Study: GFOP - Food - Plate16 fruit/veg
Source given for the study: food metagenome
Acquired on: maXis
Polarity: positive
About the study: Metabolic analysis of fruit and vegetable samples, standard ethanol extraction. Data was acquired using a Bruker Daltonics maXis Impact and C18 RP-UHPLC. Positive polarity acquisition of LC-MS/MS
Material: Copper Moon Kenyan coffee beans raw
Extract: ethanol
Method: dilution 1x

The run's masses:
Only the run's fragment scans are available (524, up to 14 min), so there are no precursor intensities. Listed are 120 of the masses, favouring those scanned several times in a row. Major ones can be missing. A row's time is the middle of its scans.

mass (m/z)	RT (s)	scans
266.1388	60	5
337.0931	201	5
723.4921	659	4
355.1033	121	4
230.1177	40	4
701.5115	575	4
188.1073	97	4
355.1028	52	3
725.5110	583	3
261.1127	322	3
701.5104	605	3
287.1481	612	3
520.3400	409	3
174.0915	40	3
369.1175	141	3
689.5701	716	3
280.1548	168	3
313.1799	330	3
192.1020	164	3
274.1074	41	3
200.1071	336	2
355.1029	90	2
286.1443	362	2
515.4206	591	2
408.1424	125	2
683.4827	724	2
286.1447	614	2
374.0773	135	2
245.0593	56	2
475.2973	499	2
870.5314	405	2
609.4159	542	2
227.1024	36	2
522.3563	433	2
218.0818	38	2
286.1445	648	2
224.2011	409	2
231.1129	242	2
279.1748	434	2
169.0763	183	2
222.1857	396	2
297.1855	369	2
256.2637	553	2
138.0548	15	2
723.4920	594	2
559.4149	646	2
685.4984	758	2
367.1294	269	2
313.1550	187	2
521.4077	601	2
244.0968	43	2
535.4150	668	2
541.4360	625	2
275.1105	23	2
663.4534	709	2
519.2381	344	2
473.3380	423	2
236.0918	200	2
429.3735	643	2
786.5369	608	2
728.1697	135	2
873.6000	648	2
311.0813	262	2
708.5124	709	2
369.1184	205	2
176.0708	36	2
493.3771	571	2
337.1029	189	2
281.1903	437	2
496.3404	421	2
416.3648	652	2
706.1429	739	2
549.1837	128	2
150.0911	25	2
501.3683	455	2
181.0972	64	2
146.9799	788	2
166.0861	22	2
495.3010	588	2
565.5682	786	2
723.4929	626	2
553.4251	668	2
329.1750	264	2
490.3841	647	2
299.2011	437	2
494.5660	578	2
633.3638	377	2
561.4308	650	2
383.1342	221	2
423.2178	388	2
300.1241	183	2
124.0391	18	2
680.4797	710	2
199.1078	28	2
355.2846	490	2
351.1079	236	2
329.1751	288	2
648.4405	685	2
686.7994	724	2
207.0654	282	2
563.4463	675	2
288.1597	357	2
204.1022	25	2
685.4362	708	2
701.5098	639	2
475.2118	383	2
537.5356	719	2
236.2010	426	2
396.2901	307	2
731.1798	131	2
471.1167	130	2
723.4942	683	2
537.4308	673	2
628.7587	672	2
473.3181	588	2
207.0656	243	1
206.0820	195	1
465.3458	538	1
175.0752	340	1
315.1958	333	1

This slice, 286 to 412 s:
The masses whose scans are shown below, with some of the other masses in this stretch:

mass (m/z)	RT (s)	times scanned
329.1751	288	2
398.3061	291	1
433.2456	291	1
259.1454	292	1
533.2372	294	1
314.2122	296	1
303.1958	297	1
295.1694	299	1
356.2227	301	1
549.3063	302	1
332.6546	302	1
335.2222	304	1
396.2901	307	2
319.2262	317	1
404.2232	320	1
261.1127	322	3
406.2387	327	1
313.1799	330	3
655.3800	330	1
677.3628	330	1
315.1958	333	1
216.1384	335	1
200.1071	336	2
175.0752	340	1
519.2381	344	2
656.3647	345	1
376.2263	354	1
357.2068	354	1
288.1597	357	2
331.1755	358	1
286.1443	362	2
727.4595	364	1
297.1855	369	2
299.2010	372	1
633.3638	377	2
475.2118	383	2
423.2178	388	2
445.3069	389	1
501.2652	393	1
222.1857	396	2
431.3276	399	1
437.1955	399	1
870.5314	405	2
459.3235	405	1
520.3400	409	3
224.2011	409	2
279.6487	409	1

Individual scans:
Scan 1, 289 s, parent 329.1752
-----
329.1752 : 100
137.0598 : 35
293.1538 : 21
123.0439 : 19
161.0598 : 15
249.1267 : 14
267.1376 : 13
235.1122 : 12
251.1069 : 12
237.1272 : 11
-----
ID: Ion formula C20H25O4+; adduct and structure open.
Annotated peaks: 329.1752 precursor; 293.1538 C20H21O2+; 267.1376 C18H19O2+; 251.1069 C17H15O2+; 249.1267 C18H17O+; 237.1272 C17H17O+; 235.1122 C17H15O+; 161.0598 C10H9O2+; 137.0598 C8H9O2+; 123.0439 C7H7O2+

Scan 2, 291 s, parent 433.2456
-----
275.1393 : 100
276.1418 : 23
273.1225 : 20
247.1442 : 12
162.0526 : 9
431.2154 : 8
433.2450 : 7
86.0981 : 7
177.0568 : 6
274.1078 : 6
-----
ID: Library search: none. Ranked ion formulas (unconfirmed): C22H33N4O5+, score 0.10.

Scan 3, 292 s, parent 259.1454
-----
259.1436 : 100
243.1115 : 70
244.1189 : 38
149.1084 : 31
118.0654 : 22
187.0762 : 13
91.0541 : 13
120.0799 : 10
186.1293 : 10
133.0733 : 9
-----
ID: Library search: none. No confident formula. Small ions: 118.0654 C8H8N+, 91.0541 C7H7+. Commonly read as 91.0541 (benzyl or tropylium), though other structures fit.

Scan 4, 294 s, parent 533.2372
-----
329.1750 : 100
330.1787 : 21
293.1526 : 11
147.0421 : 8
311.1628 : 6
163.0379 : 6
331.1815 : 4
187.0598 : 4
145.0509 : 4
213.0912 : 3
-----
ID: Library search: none. Ranked ion formulas (unconfirmed): C22H38N4O9P+, score 0.08.

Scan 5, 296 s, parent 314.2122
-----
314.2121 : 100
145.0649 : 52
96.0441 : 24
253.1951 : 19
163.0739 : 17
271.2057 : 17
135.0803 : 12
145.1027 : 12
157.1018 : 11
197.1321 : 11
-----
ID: Ion formula probably C20H28NO2+.
Annotated peaks: 314.2121 precursor; 271.2057 C19H27O+; 253.1951 C19H25+; 197.1321 C15H17+; 157.1018 C12H13+; 145.0649 C10H9O+; 135.0803 C9H11O+; 96.0441 C5H6NO+

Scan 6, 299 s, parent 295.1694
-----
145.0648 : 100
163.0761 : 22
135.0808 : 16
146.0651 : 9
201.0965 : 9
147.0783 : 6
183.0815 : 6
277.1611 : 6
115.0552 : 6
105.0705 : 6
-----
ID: Ion C20H23O2+, likely [M+H]+ of C20H22O2; structure open.
Possible structures for C20H22O2 [M+H]+ (probability): C#CC1(O)CCC2C3C=Cc4cc(O)ccc4C3CCC21C (23%); C#CC1(O)CCC2C3CCc4cc(O)ccc4C3=CCC21C (3%); none of these (74%)
Annotated peaks: 145.0648 C10H9O+; 135.0808 C9H11O+; 105.0705 C8H9+

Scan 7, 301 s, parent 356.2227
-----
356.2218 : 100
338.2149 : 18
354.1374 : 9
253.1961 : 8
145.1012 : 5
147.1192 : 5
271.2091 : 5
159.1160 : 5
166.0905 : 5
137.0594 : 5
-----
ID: Ion formula probably C22H30NO3+.

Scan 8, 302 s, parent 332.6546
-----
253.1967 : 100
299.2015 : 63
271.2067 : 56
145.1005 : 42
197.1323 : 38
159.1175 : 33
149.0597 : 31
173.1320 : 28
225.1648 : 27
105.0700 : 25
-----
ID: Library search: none. No confident formula. Small ions: 105.0700 C8H9+.

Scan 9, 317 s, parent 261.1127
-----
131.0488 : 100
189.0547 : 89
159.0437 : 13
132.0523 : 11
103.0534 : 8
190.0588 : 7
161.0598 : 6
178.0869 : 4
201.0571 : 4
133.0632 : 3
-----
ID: Ion C15H17O4+, likely [M+H]+ of C15H16O4; structure open. Likely class: Coumarins and derivatives.
Possible structures (probability): Meranzin, COc1ccc2ccc(=O)oc2c1CC(O)C(C)(C)O as [M+H-H2O]+ (13%); Isomeranzin, COc1ccc2ccc(=O)oc2c1CC(=O)C(C)C as [M+H]+ (9%); Meranzin, COc1ccc2ccc(=O)oc2c1CC1OC1(C)C as [M+H]+ (8%); none of these (70%)
Annotated peaks: 189.0547 C11H9O3+; 161.0598 C10H9O2+; 159.0437 C10H7O2+; 131.0488 C9H7O+; 103.0534 C8H7+

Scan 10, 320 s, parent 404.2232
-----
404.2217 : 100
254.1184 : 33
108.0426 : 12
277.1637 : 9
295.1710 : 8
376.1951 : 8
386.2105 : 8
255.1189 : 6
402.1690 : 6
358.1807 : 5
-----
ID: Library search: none. No confident formula. Mass differences fit H2O to 386.2105, C2H6O to 358.1807.

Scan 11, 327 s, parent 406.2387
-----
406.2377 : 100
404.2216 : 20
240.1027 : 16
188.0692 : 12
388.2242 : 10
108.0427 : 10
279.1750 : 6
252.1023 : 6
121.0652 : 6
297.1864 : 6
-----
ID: Ion formula probably C26H32NO3+.

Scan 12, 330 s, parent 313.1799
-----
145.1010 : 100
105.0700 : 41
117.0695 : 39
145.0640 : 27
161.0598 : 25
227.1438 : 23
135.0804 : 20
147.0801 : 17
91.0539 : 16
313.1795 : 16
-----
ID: Ion formula C20H25O3+; adduct and structure open.
Possible structures for C20H24O3 [M+H]+ (probability): C#CC1(O)CCC2C3CC(=O)C4=CC(=O)CCC4C3CCC21C (27%); trenbolone acetate, CC(=O)OC1CCC2C3CCC4=CC(=O)CCC4=C3C=CC12C (9%); C#CC1(O)CCC2C3CCC45CC(=O)CCC4(O5)C3=CCC21C (7%); none of these (57%)
Annotated peaks: 313.1795 precursor; 161.0598 C10H9O2+; 147.0801 C10H11O+; 145.1010 C11H13+; 145.0640 C10H9O+; 135.0804 C9H11O+; 117.0695 C9H9+; 105.0700 C8H9+; 91.0539 C7H7+

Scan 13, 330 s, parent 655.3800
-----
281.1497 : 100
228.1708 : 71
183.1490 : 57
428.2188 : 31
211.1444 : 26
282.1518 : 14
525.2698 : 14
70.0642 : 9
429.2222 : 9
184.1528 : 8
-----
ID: Ion C34H51N6O7+, likely [M+H]+ of C34H50N6O7; structure open.
Annotated peaks: 525.2698 C28H37N4O6+; 228.1708 C11H22N3O2+; 211.1444 C11H19N2O2+; 183.1490 C10H19N2O+; 70.0642 C4H8N+

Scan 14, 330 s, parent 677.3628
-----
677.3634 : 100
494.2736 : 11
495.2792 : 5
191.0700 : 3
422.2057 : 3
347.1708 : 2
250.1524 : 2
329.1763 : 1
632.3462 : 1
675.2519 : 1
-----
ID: Comes out with scan 13, and the two masses fit one molecule, C34H50N6O7, as [M+H]+ there and [M+Na]+ here. The ion is then C34H50N6NaO7+.
Annotated peaks: 677.3634 precursor; 250.1524 C11H21N3NaO2+; 191.0700 C11H11O3+

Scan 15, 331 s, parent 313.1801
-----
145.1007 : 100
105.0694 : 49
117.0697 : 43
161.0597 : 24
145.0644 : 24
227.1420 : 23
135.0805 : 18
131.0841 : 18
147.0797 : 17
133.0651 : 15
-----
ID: Ion formula C20H25O3+; adduct and structure open.
Annotated peaks: 227.1420 C16H19O+; 161.0597 C10H9O2+; 147.0797 C10H11O+; 145.1007 C11H13+; 145.0644 C10H9O+; 135.0805 C9H11O+; 133.0651 C9H9O+; 117.0697 C9H9+; 105.0694 C8H9+

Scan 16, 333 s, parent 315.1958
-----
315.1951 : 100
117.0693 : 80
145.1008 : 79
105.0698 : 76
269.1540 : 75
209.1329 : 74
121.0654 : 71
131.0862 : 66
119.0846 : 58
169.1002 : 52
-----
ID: Ion formula C20H27O3+; adduct and structure open.
Annotated peaks: 315.1951 precursor; 269.1540 C18H21O2+; 209.1329 C16H17+; 169.1002 C13H13+; 145.1008 C11H13+; 131.0862 C10H11+; 121.0654 C8H9O+; 119.0846 C9H11+; 117.0693 C9H9+; 105.0698 C8H9+

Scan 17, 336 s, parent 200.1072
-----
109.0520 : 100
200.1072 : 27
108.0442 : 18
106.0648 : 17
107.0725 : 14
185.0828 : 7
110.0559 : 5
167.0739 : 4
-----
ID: [M+H]+ of C13H13NO; a weak lead is 3-(4-methylanilino)phenol, Cc1ccc(Nc2cccc(O)c2)cc1 or something close to it. Likely class: Benzene and substituted derivatives.
Annotated peaks: 200.1072 precursor; 109.0520 C6H7NO+•; 108.0442 C6H6NO+; 107.0725 C7H9N+•; 106.0648 C7H8N+

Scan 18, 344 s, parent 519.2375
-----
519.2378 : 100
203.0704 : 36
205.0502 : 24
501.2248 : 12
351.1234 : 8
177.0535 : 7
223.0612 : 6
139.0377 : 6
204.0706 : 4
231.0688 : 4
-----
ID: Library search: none. No confident formula. Mass differences fit H2O to 501.2248.

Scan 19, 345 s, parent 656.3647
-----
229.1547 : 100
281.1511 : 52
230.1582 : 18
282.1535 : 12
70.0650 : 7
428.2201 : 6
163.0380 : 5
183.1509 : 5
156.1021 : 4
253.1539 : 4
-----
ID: Ion formula probably C34H50N5O8+.
Annotated peaks: 281.1511 C17H19N3O+•; 229.1547 C11H21N2O3+; 163.0380 C9H7O3+; 70.0650 C4H8N+

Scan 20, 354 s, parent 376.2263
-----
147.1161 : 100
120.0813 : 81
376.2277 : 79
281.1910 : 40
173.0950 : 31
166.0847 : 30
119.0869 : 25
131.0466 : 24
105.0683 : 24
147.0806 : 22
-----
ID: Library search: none. No confident formula. Small ions: 147.1161 C11H15+, 120.0813 C8H10N+. Commonly read as 120.0813 (phenylalanine immonium), though other structures fit.

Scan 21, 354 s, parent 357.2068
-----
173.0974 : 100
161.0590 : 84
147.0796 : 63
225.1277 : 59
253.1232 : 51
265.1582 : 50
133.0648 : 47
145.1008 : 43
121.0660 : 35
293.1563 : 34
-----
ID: Ion C22H29O4+, likely [M+H]+ of C22H28O4; structure open.
Possible structures for C22H28O4 [M+H]+ (probability): CCOC(=O)C(C)=CC=CC(C)=CC=CC=C(C)C=CC=C(C)C(=O)O (6%); vamorolone, CC1CC2C3CCC4=CC(=O)C=CC4(C)C3=CCC2(C)C1(O)C(=O)CO (5%); gamma-Crocetin, COC(=O)C(C)=CC=CC(C)=CC=CC=C(C)C=CC=C(C)C(=O)OC (5%); C#CC1(O)CCC2C3CCC45CC6(CCC4(O5)C3=CCC21C)OCCO6 (4%); C=C(C)C1CCC2=CC(OC2=O)C(C(=C)C)c2cc(C)c(o2)C1OCC (4%); none of these (76%)
Annotated peaks: 265.1582 C19H21O+; 225.1277 C16H17O+; 161.0590 C10H9O2+; 147.0796 C10H11O+; 145.1008 C11H13+; 133.0648 C9H9O+

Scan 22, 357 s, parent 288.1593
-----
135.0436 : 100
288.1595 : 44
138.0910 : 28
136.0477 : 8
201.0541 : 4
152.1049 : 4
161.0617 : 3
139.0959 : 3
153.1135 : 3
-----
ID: Piperanine, C17H21NO3, [M+H]+, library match (level 2). SMILES C1Oc2ccc(CCC=CC(=O)N3CCCCC3)cc2O1 Regioisomers cannot be ruled out by MS2. Class: Organoheterocyclic compounds / Benzodioxoles.
Annotated peaks: 288.1595 precursor; 138.0910 C8H12NO+ (piece *C=CC(=O)N1CCCCC1); 135.0436 C8H7O2+ methylenedioxybenzyl or methoxybenzoyl

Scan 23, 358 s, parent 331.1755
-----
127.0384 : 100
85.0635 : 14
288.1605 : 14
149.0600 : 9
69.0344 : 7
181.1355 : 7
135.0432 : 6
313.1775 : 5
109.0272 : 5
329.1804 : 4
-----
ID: Ion formula probably C16H27O7+.
Annotated peaks: 149.0600 C9H9O2+; 135.0432 C8H7O2+; 127.0384 C6H7O3+; 109.0272 C6H5O2+

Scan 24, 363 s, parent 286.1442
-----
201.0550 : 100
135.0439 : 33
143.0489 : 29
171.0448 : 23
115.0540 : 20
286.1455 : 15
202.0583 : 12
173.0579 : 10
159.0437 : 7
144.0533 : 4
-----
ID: C17H19NO3, seen as [M+H]+. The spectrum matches Piperine, O=C(C=CC=Cc1ccc2c(c1)OCO2)N1CCCCC1 (MSI level 2). Belongs to Alkaloids and derivatives.
Annotated peaks: 286.1455 precursor; 201.0550 C12H9O3+ (piece *C(=O)C=CC=Cc1ccc2c(c1)OCO2); 159.0437 C10H7O2+; 143.0489 C10H7O+; 135.0439 C8H7O2+; 115.0540 C9H7+

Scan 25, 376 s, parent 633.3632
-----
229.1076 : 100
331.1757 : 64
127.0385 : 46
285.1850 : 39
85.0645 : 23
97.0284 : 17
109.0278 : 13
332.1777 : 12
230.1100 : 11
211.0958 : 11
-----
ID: Ion formula probably C35H53O10+.
Annotated peaks: 331.1757 C16H27O7+; 285.1850 C19H25O2+; 229.1076 C11H17O5+; 211.0958 C11H15O4+; 127.0385 C6H7O3+; 109.0278 C6H5O2+; 97.0284 C5H5O2+; 85.0645 C5H9O+

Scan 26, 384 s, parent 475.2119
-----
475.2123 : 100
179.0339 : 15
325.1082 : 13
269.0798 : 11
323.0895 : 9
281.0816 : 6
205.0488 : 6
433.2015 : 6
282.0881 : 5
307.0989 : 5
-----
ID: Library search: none. No confident formula. Mass differences fit C2H2O to 433.2015.

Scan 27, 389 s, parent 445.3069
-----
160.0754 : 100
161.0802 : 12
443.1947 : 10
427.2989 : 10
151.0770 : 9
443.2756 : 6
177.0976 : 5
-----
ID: Ion C26H41N2O4+, likely [M+H]+ of C26H40N2O4; structure open. Likely class: Indoles and derivatives.
Possible structures for C26H40N2O4 [M+H]+ (probability): O=C(O)CCCCCCCCCCCCCCC(=O)NCCc1c[nH]c2ccc(O)cc12 (in silico) (19%); none of these (81%)
Annotated peaks: 160.0754 C10H10NO+

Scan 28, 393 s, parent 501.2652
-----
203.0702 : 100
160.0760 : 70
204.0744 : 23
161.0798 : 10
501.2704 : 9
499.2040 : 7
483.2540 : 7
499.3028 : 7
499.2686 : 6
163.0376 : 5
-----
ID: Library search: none. No confident formula.

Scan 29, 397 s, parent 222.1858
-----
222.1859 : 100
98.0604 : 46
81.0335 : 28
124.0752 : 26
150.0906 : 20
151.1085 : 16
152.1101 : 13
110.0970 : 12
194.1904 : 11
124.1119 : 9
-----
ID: Likely the lipid FA 10:2 amide of pyrrolidine (C14H23NO, [M+H]+).
Annotated peaks: 222.1859 precursor; 194.1904 C13H24N+; 150.0906 C9H12NO+; 124.1119 C8H14N+; 124.0752 C7H10NO+; 110.0970 C7H12N+; 98.0604 C5H8NO+; 81.0335 C5H5O+

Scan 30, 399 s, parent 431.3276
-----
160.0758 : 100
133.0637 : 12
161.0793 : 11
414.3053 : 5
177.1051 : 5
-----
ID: Ion formula C26H43N2O3+; adduct and structure open.
Annotated peaks: 160.0758 C10H10NO+; 133.0637 C9H9O+

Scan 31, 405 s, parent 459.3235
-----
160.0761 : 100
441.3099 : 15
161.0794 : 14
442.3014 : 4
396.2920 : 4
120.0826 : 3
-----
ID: Ion C27H43N2O4+, likely [M+H]+ of C27H42N2O4; structure open. Likely class: Indoles and derivatives.
Possible structures for C27H42N2O4 [M+H]+ (probability): O=C(O)CCCCCCCCCCCCCCCC(=O)NCCc1c[nH]c2ccc(O)cc12 (in silico) (17%); none of these (83%)
Annotated peaks: 441.3099 C27H41N2O3+; 160.0761 C10H10NO+

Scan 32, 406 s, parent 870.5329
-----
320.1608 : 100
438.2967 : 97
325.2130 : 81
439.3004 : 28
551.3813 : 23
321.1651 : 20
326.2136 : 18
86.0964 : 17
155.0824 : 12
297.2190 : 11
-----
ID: Ion formula probably C45H72N7O10+.
Annotated peaks: 297.2190 C19H27N3+•; 86.0964 C5H12N+

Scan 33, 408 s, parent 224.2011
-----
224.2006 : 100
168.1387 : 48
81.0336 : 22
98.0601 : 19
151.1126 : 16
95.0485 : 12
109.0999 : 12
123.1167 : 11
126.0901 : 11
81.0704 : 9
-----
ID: Likely the lipid FA 10:2 amide of isobutylamine (C14H25NO, [M+H]+).
Annotated peaks: 224.2006 precursor; 168.1387 C10H18NO+; 123.1167 C9H15+; 98.0601 C5H8NO+; 95.0485 C6H7O+; 81.0704 C6H9+; 81.0336 C5H5O+

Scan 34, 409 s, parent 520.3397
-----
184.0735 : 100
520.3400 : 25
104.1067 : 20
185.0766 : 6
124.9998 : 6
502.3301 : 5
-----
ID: lysophosphatidylcholine; LPC 18:2; C26H50NO7P; [M+H]+.
Annotated peaks: 520.3400 precursor; 502.3301 C26H49NO6P+; 184.0735 C5H15NO4P+; 124.9998 C2H6O4P+; 104.1067 C5H14NO+

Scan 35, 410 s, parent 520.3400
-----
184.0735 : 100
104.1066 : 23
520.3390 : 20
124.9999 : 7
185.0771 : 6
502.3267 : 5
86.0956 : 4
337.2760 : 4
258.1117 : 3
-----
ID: Fragments are those of a lysophosphatidylcholine. Mass fits LPC 18:2, C26H50NO7P, as [M+H]+.
Annotated peaks: 520.3390 precursor; 502.3267 C26H49NO6P+; 184.0735 C5H15NO4P+; 124.9999 C2H6O4P+; 104.1066 C5H14NO+; 86.0956 C5H12N+

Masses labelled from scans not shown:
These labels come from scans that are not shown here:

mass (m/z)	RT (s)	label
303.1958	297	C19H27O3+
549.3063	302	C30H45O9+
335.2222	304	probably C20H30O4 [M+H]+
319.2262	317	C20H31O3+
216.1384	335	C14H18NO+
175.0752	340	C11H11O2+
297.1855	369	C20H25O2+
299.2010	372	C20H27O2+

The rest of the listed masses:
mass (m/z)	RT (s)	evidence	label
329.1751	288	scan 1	C20H25O4+
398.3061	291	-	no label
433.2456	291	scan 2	no label
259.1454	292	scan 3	no label
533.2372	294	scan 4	no label
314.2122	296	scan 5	tentatively C20H28NO2+
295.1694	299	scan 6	probably C20H22O2 [M+H]+
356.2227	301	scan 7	tentatively C22H30NO3+
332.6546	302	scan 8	no label
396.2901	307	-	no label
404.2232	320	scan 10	no label
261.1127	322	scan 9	probably C15H16O4 [M+H]+
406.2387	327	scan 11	tentatively C26H32NO3+
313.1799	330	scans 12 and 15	C20H25O3+
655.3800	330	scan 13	probably C34H50N6O7 [M+H]+
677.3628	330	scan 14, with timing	probably [M+Na]+ of the molecule that gives 655.3800 (C34H50N6O7)
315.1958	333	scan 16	C20H27O3+
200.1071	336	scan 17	tentatively 3-(4-methylanilino)phenol or an isomer, C13H13NO [M+H]+
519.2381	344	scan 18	no label
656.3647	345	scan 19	tentatively C34H50N5O8+
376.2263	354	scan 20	no label
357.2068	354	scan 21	probably C22H28O4 [M+H]+
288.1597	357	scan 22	putatively Piperanine, C17H21NO3 [M+H]+
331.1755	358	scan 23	tentatively C16H27O7+
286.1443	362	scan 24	putatively Piperine, C17H19NO3 [M+H]+
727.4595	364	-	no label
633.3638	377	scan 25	tentatively C35H53O10+
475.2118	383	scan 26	no label
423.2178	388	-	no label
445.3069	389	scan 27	probably C26H40N2O4 [M+H]+
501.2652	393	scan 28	no label
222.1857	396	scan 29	likely FA 10:2 amide of pyrrolidine, C14H23NO [M+H]+
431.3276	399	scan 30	C26H43N2O3+
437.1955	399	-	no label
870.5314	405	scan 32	tentatively C45H72N7O10+
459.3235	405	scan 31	probably C27H42N2O4 [M+H]+
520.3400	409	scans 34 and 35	LPC 18:2, C26H50NO7P [M+H]+
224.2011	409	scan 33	likely FA 10:2 amide of isobutylamine, C14H25NO [M+H]+
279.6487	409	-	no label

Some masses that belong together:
- At 330 s, 2 masses probably come from one molecule, C34H50N6O7: 655.3800 [M+H]+ and 677.3628 [M+Na]+.